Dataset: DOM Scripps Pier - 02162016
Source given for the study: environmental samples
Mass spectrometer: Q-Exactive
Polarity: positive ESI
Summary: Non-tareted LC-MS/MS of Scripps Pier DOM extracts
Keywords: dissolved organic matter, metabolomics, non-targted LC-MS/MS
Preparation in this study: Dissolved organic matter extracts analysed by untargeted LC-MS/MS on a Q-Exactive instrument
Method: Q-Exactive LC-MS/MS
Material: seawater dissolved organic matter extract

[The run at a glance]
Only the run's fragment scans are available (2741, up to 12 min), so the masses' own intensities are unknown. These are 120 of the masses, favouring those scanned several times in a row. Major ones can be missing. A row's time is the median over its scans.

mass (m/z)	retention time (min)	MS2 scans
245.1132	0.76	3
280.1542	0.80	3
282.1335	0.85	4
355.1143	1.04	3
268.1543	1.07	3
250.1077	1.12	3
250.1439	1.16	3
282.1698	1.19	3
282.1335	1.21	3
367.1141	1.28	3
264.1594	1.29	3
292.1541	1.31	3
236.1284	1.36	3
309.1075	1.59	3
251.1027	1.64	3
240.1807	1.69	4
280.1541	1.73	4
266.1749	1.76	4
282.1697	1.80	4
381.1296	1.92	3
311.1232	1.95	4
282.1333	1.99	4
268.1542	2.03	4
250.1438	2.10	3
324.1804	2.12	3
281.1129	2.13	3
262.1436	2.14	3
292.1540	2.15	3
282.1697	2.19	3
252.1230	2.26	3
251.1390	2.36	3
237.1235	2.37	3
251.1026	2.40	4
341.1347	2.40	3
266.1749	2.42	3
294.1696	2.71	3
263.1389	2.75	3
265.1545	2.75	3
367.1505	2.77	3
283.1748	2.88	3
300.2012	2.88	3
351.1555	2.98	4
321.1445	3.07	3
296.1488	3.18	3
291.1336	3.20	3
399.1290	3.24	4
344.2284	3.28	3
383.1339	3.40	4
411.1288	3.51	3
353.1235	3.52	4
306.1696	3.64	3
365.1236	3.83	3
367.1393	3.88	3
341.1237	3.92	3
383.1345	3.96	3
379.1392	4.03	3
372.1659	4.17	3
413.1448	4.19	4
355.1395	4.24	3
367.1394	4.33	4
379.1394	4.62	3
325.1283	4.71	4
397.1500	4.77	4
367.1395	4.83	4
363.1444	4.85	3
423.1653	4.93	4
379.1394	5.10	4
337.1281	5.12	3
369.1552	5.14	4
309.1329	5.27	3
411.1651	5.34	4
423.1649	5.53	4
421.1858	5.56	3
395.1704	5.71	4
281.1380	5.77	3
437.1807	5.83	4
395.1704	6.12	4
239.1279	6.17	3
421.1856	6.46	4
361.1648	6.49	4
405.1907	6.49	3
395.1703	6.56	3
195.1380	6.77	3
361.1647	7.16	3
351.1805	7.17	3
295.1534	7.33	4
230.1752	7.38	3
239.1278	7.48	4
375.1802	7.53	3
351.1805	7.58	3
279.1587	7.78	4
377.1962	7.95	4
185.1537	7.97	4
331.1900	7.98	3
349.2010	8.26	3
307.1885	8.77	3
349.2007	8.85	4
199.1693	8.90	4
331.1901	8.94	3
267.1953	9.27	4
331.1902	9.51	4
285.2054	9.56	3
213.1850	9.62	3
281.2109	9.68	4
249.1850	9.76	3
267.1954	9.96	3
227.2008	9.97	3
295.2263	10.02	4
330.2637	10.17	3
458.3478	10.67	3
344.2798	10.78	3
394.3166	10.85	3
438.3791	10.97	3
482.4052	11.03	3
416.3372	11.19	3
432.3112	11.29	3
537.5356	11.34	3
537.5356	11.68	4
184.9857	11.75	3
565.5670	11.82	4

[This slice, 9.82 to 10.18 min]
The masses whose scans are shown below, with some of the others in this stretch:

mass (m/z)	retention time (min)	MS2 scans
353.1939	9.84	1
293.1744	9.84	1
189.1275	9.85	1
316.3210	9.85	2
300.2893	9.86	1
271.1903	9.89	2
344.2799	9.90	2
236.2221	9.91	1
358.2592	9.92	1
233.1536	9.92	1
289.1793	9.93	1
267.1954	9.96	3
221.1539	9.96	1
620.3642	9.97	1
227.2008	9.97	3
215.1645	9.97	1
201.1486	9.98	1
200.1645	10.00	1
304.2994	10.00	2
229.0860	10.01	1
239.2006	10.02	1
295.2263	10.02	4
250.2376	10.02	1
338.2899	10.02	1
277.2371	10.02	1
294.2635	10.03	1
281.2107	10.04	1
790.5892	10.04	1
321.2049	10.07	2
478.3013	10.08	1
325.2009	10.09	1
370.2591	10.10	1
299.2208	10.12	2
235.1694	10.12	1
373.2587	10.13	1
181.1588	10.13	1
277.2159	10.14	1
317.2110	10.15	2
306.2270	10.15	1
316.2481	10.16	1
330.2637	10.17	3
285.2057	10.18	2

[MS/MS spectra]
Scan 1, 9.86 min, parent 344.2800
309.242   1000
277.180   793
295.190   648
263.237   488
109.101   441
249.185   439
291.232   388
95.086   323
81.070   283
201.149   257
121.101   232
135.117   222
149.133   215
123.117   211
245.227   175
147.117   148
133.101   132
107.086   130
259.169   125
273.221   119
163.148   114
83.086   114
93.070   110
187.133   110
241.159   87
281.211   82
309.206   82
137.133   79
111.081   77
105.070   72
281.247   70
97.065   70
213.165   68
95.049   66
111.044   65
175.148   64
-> Likely formula C19H34O4 ([M+NH4]+, ion C19H38NO4+). Estimated probability 0.95.
Assigned peaks:
81.070 = C6H9+
83.086 = C6H11+
93.070 = C7H9+
95.049 = C6H7O+
95.086 = C7H11+
97.065 = C6H9O+
105.070 = C8H9+
107.086 = C8H11+
109.101 = C8H13+
111.044 = C6H7O2+
111.081 = C7H11O+
121.101 = C9H13+
123.117 = C9H15+
133.101 = C10H13+
135.117 = C10H15+
137.133 = C10H17+
147.117 = C11H15+
149.133 = C11H17+
163.148 = C12H19+
175.148 = C13H19+
187.133 = C10H19O3+
201.149 = C11H21O3+
213.165 = C16H21+
245.227 = C18H29+
249.185 = C16H25O2+
263.237 = C18H31O+
273.221 = C19H29O+
281.211 = C17H29O3+
281.247 = C18H33O2+
291.232 = C19H31O2+
309.242 = C19H33O3+

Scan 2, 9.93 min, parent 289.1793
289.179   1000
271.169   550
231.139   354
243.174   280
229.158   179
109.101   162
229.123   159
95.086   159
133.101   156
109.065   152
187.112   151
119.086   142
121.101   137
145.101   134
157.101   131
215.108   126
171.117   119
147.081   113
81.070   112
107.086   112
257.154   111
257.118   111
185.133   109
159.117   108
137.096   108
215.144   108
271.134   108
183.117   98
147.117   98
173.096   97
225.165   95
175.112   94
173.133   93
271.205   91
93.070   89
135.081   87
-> Composition C18H25O3+; not identified further. Estimated probability 0.95.
Assigned peaks:
81.070 = C6H9+
93.070 = C7H9+
95.086 = C7H11+
107.086 = C8H11+
109.065 = C7H9O+
109.101 = C8H13+
119.086 = C9H11+
121.101 = C9H13+
133.101 = C10H13+
135.081 = C9H11O+
137.096 = C9H13O+
145.101 = C11H13+
147.081 = C10H11O+
147.117 = C11H15+
157.101 = C12H13+
159.117 = C12H15+
171.117 = C13H15+
173.096 = C12H13O+
173.133 = C13H17+
175.112 = C12H15O+
183.117 = C14H15+
185.133 = C14H17+
187.112 = C13H15O+
215.108 = C14H15O2+
215.144 = C15H19O+
225.165 = C17H21+
229.123 = C15H17O2+
229.158 = C16H21O+
231.139 = C15H19O2+
243.174 = C17H23O+
257.154 = C17H21O2+
271.169 = C18H23O2+
289.179 = precursor

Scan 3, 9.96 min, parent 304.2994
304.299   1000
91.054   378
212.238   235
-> [M]+ of C21H38N: Benzododecinium, CCCCCCCCCCCC[N+](C)(C)Cc1ccccc1, or an isomer much like it. Estimated probability 0.97. Class: Benzene and substituted derivatives.
Assigned peaks:
91.054 = C7H7+
212.238 = C14H30N+
304.299 = precursor

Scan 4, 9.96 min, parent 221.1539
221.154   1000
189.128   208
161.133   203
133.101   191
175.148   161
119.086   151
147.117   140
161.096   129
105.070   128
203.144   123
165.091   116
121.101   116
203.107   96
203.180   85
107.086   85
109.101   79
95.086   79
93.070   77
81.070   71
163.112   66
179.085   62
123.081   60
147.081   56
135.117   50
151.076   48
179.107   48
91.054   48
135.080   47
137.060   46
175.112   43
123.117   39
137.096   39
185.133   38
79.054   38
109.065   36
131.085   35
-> Composition C14H21O2+; not identified further. Estimated probability 1.00.
Assigned peaks:
79.054 = C6H7+
81.070 = C6H9+
91.054 = C7H7+
93.070 = C7H9+
95.086 = C7H11+
105.070 = C8H9+
107.086 = C8H11+
109.065 = C7H9O+
109.101 = C8H13+
119.086 = C9H11+
121.101 = C9H13+
123.081 = C8H11O+
123.117 = C9H15+
131.085 = C10H11+
133.101 = C10H13+
135.080 = C9H11O+
135.117 = C10H15+
137.060 = C8H9O2+
137.096 = C9H13O+
147.081 = C10H11O+
147.117 = C11H15+
151.076 = C9H11O2+
161.096 = C11H13O+
161.133 = C12H17+
163.112 = C11H15O+
165.091 = C10H13O2+
175.112 = C12H15O+
175.148 = C13H19+
179.107 = C11H15O2+
185.133 = C14H17+
189.128 = C13H17O+
203.144 = C14H19O+
221.154 = precursor

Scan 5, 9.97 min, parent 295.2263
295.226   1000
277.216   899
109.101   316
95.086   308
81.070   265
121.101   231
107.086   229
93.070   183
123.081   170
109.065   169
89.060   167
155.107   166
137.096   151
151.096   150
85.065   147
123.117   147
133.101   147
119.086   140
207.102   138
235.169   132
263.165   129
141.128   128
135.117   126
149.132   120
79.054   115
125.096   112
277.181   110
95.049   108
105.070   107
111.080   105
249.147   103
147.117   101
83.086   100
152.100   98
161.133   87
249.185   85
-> Composition C18H31O3+; not identified further. Estimated probability 1.00.
Assigned peaks:
79.054 = C6H7+
81.070 = C6H9+
83.086 = C6H11+
85.065 = C5H9O+
93.070 = C7H9+
95.049 = C6H7O+
95.086 = C7H11+
105.070 = C8H9+
107.086 = C8H11+
109.065 = C7H9O+
109.101 = C8H13+
111.080 = C7H11O+
119.086 = C9H11+
121.101 = C9H13+
123.081 = C8H11O+
123.117 = C9H15+
125.096 = C8H13O+
133.101 = C10H13+
135.117 = C10H15+
137.096 = C9H13O+
141.128 = C9H17O+
147.117 = C11H15+
149.132 = C11H17+
155.107 = C9H15O2+
161.133 = C12H17+
235.169 = C15H23O2+
249.185 = C16H25O2+
277.216 = C18H29O2+
295.226 = precursor

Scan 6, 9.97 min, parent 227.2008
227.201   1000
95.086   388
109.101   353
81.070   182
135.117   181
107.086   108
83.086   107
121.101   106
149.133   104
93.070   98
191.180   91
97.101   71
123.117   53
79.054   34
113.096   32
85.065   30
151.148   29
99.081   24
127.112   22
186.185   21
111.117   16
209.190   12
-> Likely formula C14H26O2 ([M+H]+, ion C14H27O2+). Estimated probability 0.90.
Assigned peaks:
79.054 = C6H7+
81.070 = C6H9+
83.086 = C6H11+
85.065 = C5H9O+
93.070 = C7H9+
95.086 = C7H11+
97.101 = C7H13+
99.081 = C6H11O+
107.086 = C8H11+
109.101 = C8H13+
111.117 = C8H15+
113.096 = C7H13O+
121.101 = C9H13+
123.117 = C9H15+
127.112 = C8H15O+
149.133 = C11H17+
151.148 = C11H19+
191.180 = C14H23+
227.201 = precursor
Candidates for C14H26O2 [M+H]+, with the chance of each:
14-hydroxytetradec-9-en-2-one, CC(=O)CCCCCCC=CCCCCO: 0.26
none of these: 0.74

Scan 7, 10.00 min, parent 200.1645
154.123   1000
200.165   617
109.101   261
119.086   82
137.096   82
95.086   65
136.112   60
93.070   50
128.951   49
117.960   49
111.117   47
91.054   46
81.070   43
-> Likely formula C11H21NO2 ([M+H]+, ion C11H22NO2+). Estimated probability 0.86.
Assigned peaks:
81.070 = C6H9+
91.054 = C7H7+
93.070 = C7H9+
95.086 = C7H11+
109.101 = C8H13+
111.117 = C8H15+
119.086 = C9H11+
136.112 = C9H14N+
137.096 = C9H13O+
154.123 = C9H16NO+
200.165 = precursor
Candidates for C11H21NO2 [M+H]+, with the chance of each:
ethyl 2-[1-(aminomethyl)cyclohexyl]acetate, CCOC(=O)CC1(CN)CCCCC1: 0.16
none of these: 0.84

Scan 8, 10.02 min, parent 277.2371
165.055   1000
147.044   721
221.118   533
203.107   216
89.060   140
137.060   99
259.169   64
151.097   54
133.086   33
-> Composition C15H33O4+; not identified further. Much of the strong signal is not assigned to this ion.

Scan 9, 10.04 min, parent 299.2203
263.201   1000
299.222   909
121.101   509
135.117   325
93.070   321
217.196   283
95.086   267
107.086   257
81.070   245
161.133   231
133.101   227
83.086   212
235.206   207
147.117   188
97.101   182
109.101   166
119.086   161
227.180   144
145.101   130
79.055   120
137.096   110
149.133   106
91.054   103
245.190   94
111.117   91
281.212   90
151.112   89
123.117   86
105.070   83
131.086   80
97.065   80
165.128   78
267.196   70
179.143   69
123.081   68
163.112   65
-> Composition C17H31O4+; not identified further. Estimated probability 1.00.
Assigned peaks:
79.055 = C6H7+
81.070 = C6H9+
83.086 = C6H11+
91.054 = C7H7+
93.070 = C7H9+
95.086 = C7H11+
97.065 = C6H9O+
97.101 = C7H13+
105.070 = C8H9+
107.086 = C8H11+
109.101 = C8H13+
111.117 = C8H15+
119.086 = C9H11+
121.101 = C9H13+
123.081 = C8H11O+
123.117 = C9H15+
131.086 = C10H11+
133.101 = C10H13+
135.117 = C10H15+
137.096 = C9H13O+
145.101 = C11H13+
147.117 = C11H15+
149.133 = C11H17+
151.112 = C10H15O+
161.133 = C12H17+
163.112 = C11H15O+
165.128 = C11H17O+
179.143 = C12H19O+
217.196 = C16H25+
227.180 = C17H23+
235.206 = C16H27O+
245.190 = C17H25O+
263.201 = C17H27O2+
267.196 = C16H27O3+
281.212 = C17H29O3+
299.222 = precursor

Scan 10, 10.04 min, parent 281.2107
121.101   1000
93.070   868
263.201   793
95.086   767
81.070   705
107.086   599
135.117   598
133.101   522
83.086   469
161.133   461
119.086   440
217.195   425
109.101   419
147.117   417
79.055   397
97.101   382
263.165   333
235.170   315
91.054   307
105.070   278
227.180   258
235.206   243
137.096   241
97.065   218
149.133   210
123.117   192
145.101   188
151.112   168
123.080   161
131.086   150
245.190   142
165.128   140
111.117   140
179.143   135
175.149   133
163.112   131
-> Composition C17H29O3+; not identified further. Estimated probability 1.00.
Assigned peaks:
79.055 = C6H7+
81.070 = C6H9+
83.086 = C6H11+
91.054 = C7H7+
93.070 = C7H9+
95.086 = C7H11+
97.065 = C6H9O+
97.101 = C7H13+
105.070 = C8H9+
107.086 = C8H11+
109.101 = C8H13+
111.117 = C8H15+
119.086 = C9H11+
121.101 = C9H13+
123.080 = C8H11O+
123.117 = C9H15+
131.086 = C10H11+
133.101 = C10H13+
135.117 = C10H15+
137.096 = C9H13O+
145.101 = C11H13+
147.117 = C11H15+
149.133 = C11H17+
151.112 = C10H15O+
161.133 = C12H17+
163.112 = C11H15O+
165.128 = C11H17O+
175.149 = C13H19+
179.143 = C12H19O+
217.195 = C16H25+
227.180 = C17H23+
235.170 = C15H23O2+
235.206 = C16H27O+
245.190 = C17H25O+
263.201 = C17H27O2+

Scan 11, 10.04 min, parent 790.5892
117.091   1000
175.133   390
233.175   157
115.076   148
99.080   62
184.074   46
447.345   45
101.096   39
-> Likely CC(O)COC(C)COC(C)COC(C)COC(C)COC(C)COC(C)COC(C)COC(C)COC(C)COC(C)COC(C)COC(C)CO (C39H80O14, [M+NH4]+). Estimated probability 0.76. Class: Organooxygen compounds.
Assigned peaks:
99.080 = C6H11O+
115.076 = C6H11O2+
117.091 = C6H13O2+
175.133 = C9H19O3+
233.175 = C12H25O4+
Candidates for C39H80O14 [M+NH4]+, with the chance of each:
CC(O)COC(C)COC(C)COC(C)COC(C)COC(C)COC(C)COC(C)COC(C)COC(C)COC(C)COC(C)COC(C)CO: 0.76
none of these: 0.24

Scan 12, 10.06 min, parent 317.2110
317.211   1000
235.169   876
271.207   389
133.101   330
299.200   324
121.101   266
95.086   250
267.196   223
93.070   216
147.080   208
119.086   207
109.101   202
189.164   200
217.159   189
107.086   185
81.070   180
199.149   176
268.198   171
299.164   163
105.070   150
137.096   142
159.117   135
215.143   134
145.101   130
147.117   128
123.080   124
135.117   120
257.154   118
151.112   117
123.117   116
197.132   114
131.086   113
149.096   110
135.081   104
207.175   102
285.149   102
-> Composition C20H29O3+; not identified further. Estimated probability 1.00.
Assigned peaks:
81.070 = C6H9+
93.070 = C7H9+
95.086 = C7H11+
105.070 = C8H9+
107.086 = C8H11+
109.101 = C8H13+
119.086 = C9H11+
121.101 = C9H13+
123.080 = C8H11O+
123.117 = C9H15+
131.086 = C10H11+
133.101 = C10H13+
135.081 = C9H11O+
135.117 = C10H15+
137.096 = C9H13O+
145.101 = C11H13+
147.080 = C10H11O+
147.117 = C11H15+
149.096 = C10H13O+
151.112 = C10H15O+
159.117 = C12H15+
189.164 = C14H21+
197.132 = C15H17+
199.149 = C15H19+
207.175 = C14H23O+
215.143 = C15H19O+
217.159 = C15H21O+
235.169 = C15H23O2+
257.154 = C17H21O2+
267.196 = C16H27O3+
299.200 = C20H27O2+
317.211 = precursor

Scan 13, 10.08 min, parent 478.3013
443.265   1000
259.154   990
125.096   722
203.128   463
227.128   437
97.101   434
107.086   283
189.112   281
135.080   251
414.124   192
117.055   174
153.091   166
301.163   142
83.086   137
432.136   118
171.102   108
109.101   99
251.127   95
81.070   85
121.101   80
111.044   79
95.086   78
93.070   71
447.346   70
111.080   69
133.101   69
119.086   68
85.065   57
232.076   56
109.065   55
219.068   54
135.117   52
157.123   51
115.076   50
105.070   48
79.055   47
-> Best ion formula, uncertain: C23H44NO9+.
Assigned peaks:
79.055 = C6H7+
81.070 = C6H9+
83.086 = C6H11+
85.065 = C5H9O+
93.070 = C7H9+
95.086 = C7H11+
97.101 = C7H13+
105.070 = C8H9+
107.086 = C8H11+
109.065 = C7H9O+
109.101 = C8H13+
111.044 = C6H7O2+
111.080 = C7H11O+
115.076 = C6H11O2+
117.055 = C5H9O3+
119.086 = C9H11+
121.101 = C9H13+
125.096 = C8H13O+
133.101 = C10H13+
135.080 = C9H11O+
135.117 = C10H15+
153.091 = C9H13O2+
157.123 = C9H17O2+
171.102 = C9H15O3+
189.112 = C9H17O4+
203.128 = C10H19O4+
227.128 = C12H19O4+
259.154 = C13H23O5+
443.265 = C23H39O8+

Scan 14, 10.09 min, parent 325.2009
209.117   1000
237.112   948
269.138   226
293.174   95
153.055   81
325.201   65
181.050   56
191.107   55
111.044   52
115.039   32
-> Likely formula C18H28O5 ([M+H]+, ion C18H29O5+). Estimated probability 0.84.
Assigned peaks:
111.044 = C6H7O2+
153.055 = C8H9O3+
181.050 = C9H9O4+
191.107 = C12H15O2+
209.117 = C12H17O3+
237.112 = C13H17O4+
269.138 = C14H21O5+
293.174 = C17H25O4+
325.201 = precursor

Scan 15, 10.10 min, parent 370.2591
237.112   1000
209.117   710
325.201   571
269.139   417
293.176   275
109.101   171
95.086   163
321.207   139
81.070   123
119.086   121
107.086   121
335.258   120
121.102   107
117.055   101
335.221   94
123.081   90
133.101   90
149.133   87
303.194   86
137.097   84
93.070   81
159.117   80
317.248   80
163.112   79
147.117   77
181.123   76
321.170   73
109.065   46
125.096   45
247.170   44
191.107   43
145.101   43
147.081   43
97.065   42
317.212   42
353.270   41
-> Best ion formula, uncertain: C20H36NO5+. Estimated probability 0.58.
Assigned peaks:
81.070 = C6H9+
93.070 = C7H9+
95.086 = C7H11+
97.065 = C6H9O+
107.086 = C8H11+
109.065 = C7H9O+
109.101 = C8H13+
117.055 = C5H9O3+
119.086 = C9H11+
121.102 = C9H13+
123.081 = C8H11O+
125.096 = C8H13O+
133.101 = C10H13+
137.097 = C9H13O+
145.101 = C11H13+
147.081 = C10H11O+
147.117 = C11H15+
149.133 = C11H17+
159.117 = C12H15+
163.112 = C11H15O+
181.123 = C11H17O2+
191.107 = C12H15O2+
209.117 = C12H17O3+
269.139 = C14H21O5+
293.176 = C17H25O4+
317.212 = C20H29O3+
321.207 = C19H29O4+
325.201 = C18H29O5+

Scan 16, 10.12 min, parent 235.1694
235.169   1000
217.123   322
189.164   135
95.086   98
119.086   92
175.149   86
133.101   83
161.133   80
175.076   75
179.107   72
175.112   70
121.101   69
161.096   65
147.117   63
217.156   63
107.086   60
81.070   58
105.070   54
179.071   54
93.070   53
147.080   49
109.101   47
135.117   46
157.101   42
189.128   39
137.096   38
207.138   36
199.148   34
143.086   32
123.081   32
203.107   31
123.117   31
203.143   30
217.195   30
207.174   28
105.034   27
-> Composition C15H23O2+; not identified further. Estimated probability 1.00.
Assigned peaks:
81.070 = C6H9+
93.070 = C7H9+
95.086 = C7H11+
105.034 = C7H5O+
105.070 = C8H9+
107.086 = C8H11+
109.101 = C8H13+
119.086 = C9H11+
121.101 = C9H13+
123.081 = C8H11O+
123.117 = C9H15+
133.101 = C10H13+
135.117 = C10H15+
137.096 = C9H13O+
147.080 = C10H11O+
147.117 = C11H15+
157.101 = C12H13+
161.096 = C11H13O+
161.133 = C12H17+
175.112 = C12H15O+
175.149 = C13H19+
179.107 = C11H15O2+
189.128 = C13H17O+
189.164 = C14H21+
199.148 = C15H19+
203.143 = C14H19O+
207.138 = C13H19O2+
207.174 = C14H23O+
235.169 = precursor

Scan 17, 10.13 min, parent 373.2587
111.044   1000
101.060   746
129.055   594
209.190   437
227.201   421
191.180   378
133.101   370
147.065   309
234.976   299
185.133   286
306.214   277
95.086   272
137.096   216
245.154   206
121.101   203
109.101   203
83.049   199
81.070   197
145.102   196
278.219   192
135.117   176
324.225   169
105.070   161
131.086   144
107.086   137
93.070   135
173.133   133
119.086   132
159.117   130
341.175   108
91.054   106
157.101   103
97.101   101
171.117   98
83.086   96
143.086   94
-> Likely formula C20H36O6 ([M+H]+, ion C20H37O6+). Estimated probability 0.81.
Assigned peaks:
81.070 = C6H9+
83.049 = C5H7O+
83.086 = C6H11+
91.054 = C7H7+
93.070 = C7H9+
95.086 = C7H11+
97.101 = C7H13+
101.060 = C5H9O2+
105.070 = C8H9+
107.086 = C8H11+
109.101 = C8H13+
111.044 = C6H7O2+
119.086 = C9H11+
121.101 = C9H13+
129.055 = C6H9O3+
131.086 = C10H11+
133.101 = C10H13+
135.117 = C10H15+
137.096 = C9H13O+
143.086 = C11H11+
145.102 = C11H13+
147.065 = C6H11O4+
157.101 = C12H13+
159.117 = C12H15+
171.117 = C13H15+
173.133 = C13H17+
185.133 = C14H17+
191.180 = C14H23+
209.190 = C14H25O+
227.201 = C14H27O2+

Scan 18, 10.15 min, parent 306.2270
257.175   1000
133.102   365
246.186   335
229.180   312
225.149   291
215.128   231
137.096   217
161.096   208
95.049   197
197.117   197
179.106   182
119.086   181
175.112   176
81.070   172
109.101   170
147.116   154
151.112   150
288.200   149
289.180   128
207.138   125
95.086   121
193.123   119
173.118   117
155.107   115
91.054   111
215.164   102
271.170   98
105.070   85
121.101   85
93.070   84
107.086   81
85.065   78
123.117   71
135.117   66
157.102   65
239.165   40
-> Best ion formula, uncertain: C15H32NO5+. Another ion of the same compound would help confirm this. Estimated probability 0.73.
Assigned peaks:
81.070 = C6H9+
85.065 = C5H9O+
91.054 = C7H7+
93.070 = C7H9+
95.049 = C6H7O+
95.086 = C7H11+
105.070 = C8H9+
107.086 = C8H11+
109.101 = C8H13+
119.086 = C9H11+
121.101 = C9H13+
123.117 = C9H15+
133.102 = C10H13+
135.117 = C10H15+
137.096 = C9H13O+
147.116 = C11H15+
151.112 = C10H15O+
155.107 = C9H15O2+
157.102 = C12H13+
161.096 = C11H13O+
173.118 = C9H17O3+
175.112 = C12H15O+
193.123 = C12H17O2+
207.138 = C13H19O2+
215.164 = C12H23O3+
225.149 = C13H21O3+
229.180 = C13H25O3+
257.175 = C14H25O4+

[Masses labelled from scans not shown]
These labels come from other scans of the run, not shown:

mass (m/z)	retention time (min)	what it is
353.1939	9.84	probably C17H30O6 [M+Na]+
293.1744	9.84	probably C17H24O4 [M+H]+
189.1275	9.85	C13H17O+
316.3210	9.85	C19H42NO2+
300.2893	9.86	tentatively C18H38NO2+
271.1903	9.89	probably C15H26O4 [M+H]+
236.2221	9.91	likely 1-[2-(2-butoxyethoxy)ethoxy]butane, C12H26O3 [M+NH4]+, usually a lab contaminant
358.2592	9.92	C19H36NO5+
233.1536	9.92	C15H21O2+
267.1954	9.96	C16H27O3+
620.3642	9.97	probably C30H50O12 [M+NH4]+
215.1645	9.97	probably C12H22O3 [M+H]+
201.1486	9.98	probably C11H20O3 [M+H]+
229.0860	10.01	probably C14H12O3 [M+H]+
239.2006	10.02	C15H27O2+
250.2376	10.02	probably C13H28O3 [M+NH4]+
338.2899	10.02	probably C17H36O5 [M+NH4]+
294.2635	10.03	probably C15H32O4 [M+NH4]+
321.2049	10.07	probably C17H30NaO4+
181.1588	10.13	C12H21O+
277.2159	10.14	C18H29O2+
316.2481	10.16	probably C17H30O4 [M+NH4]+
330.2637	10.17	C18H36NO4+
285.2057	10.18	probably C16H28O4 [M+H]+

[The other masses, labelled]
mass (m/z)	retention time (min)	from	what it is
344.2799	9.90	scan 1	probably C19H34O4 [M+NH4]+
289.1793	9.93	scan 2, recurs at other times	C18H25O3+ (perhaps background, or a peak's tail)
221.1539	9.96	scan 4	C14H21O2+
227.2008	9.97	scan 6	probably C14H26O2 [M+H]+
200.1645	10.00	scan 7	probably C11H21NO2 [M+H]+
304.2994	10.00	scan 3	Benzododecinium or an isomer, C21H38N [M]+, usually a lab contaminant
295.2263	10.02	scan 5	C18H31O3+
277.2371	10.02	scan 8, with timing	probably [M+H]+ of the molecule that gives 294.2635 (C15H32O4)
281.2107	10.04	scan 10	C17H29O3+
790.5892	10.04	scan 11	likely CC(O)COC(C)COC(C)COC(C)COC(C)COC(C)COC(C)COC(C)COC(C)COC(C)COC(C)COC(C)COC(C)CO, C39H80O14 [M+NH4]+, usually a lab contaminant
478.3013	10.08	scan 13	tentatively C23H44NO9+
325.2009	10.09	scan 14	probably C18H28O5 [M+H]+
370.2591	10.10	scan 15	tentatively C20H36NO5+
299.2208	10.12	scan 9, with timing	probably [M+H]+ of the molecule that gives 316.2481 (C17H30O4)
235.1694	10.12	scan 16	C15H23O2+
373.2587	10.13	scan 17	probably C20H36O6 [M+H]+
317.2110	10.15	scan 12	C20H29O3+
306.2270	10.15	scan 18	tentatively C15H32NO5+

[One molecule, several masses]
- At 10.03 min, 2 masses probably come from one molecule, C15H32O4: 294.2635 [M+NH4]+ and 277.2371 [M+H]+.
- At 10.16 min, 2 masses probably come from one molecule, C17H30O4: 316.2481 [M+NH4]+ and 299.2208 [M+H]+.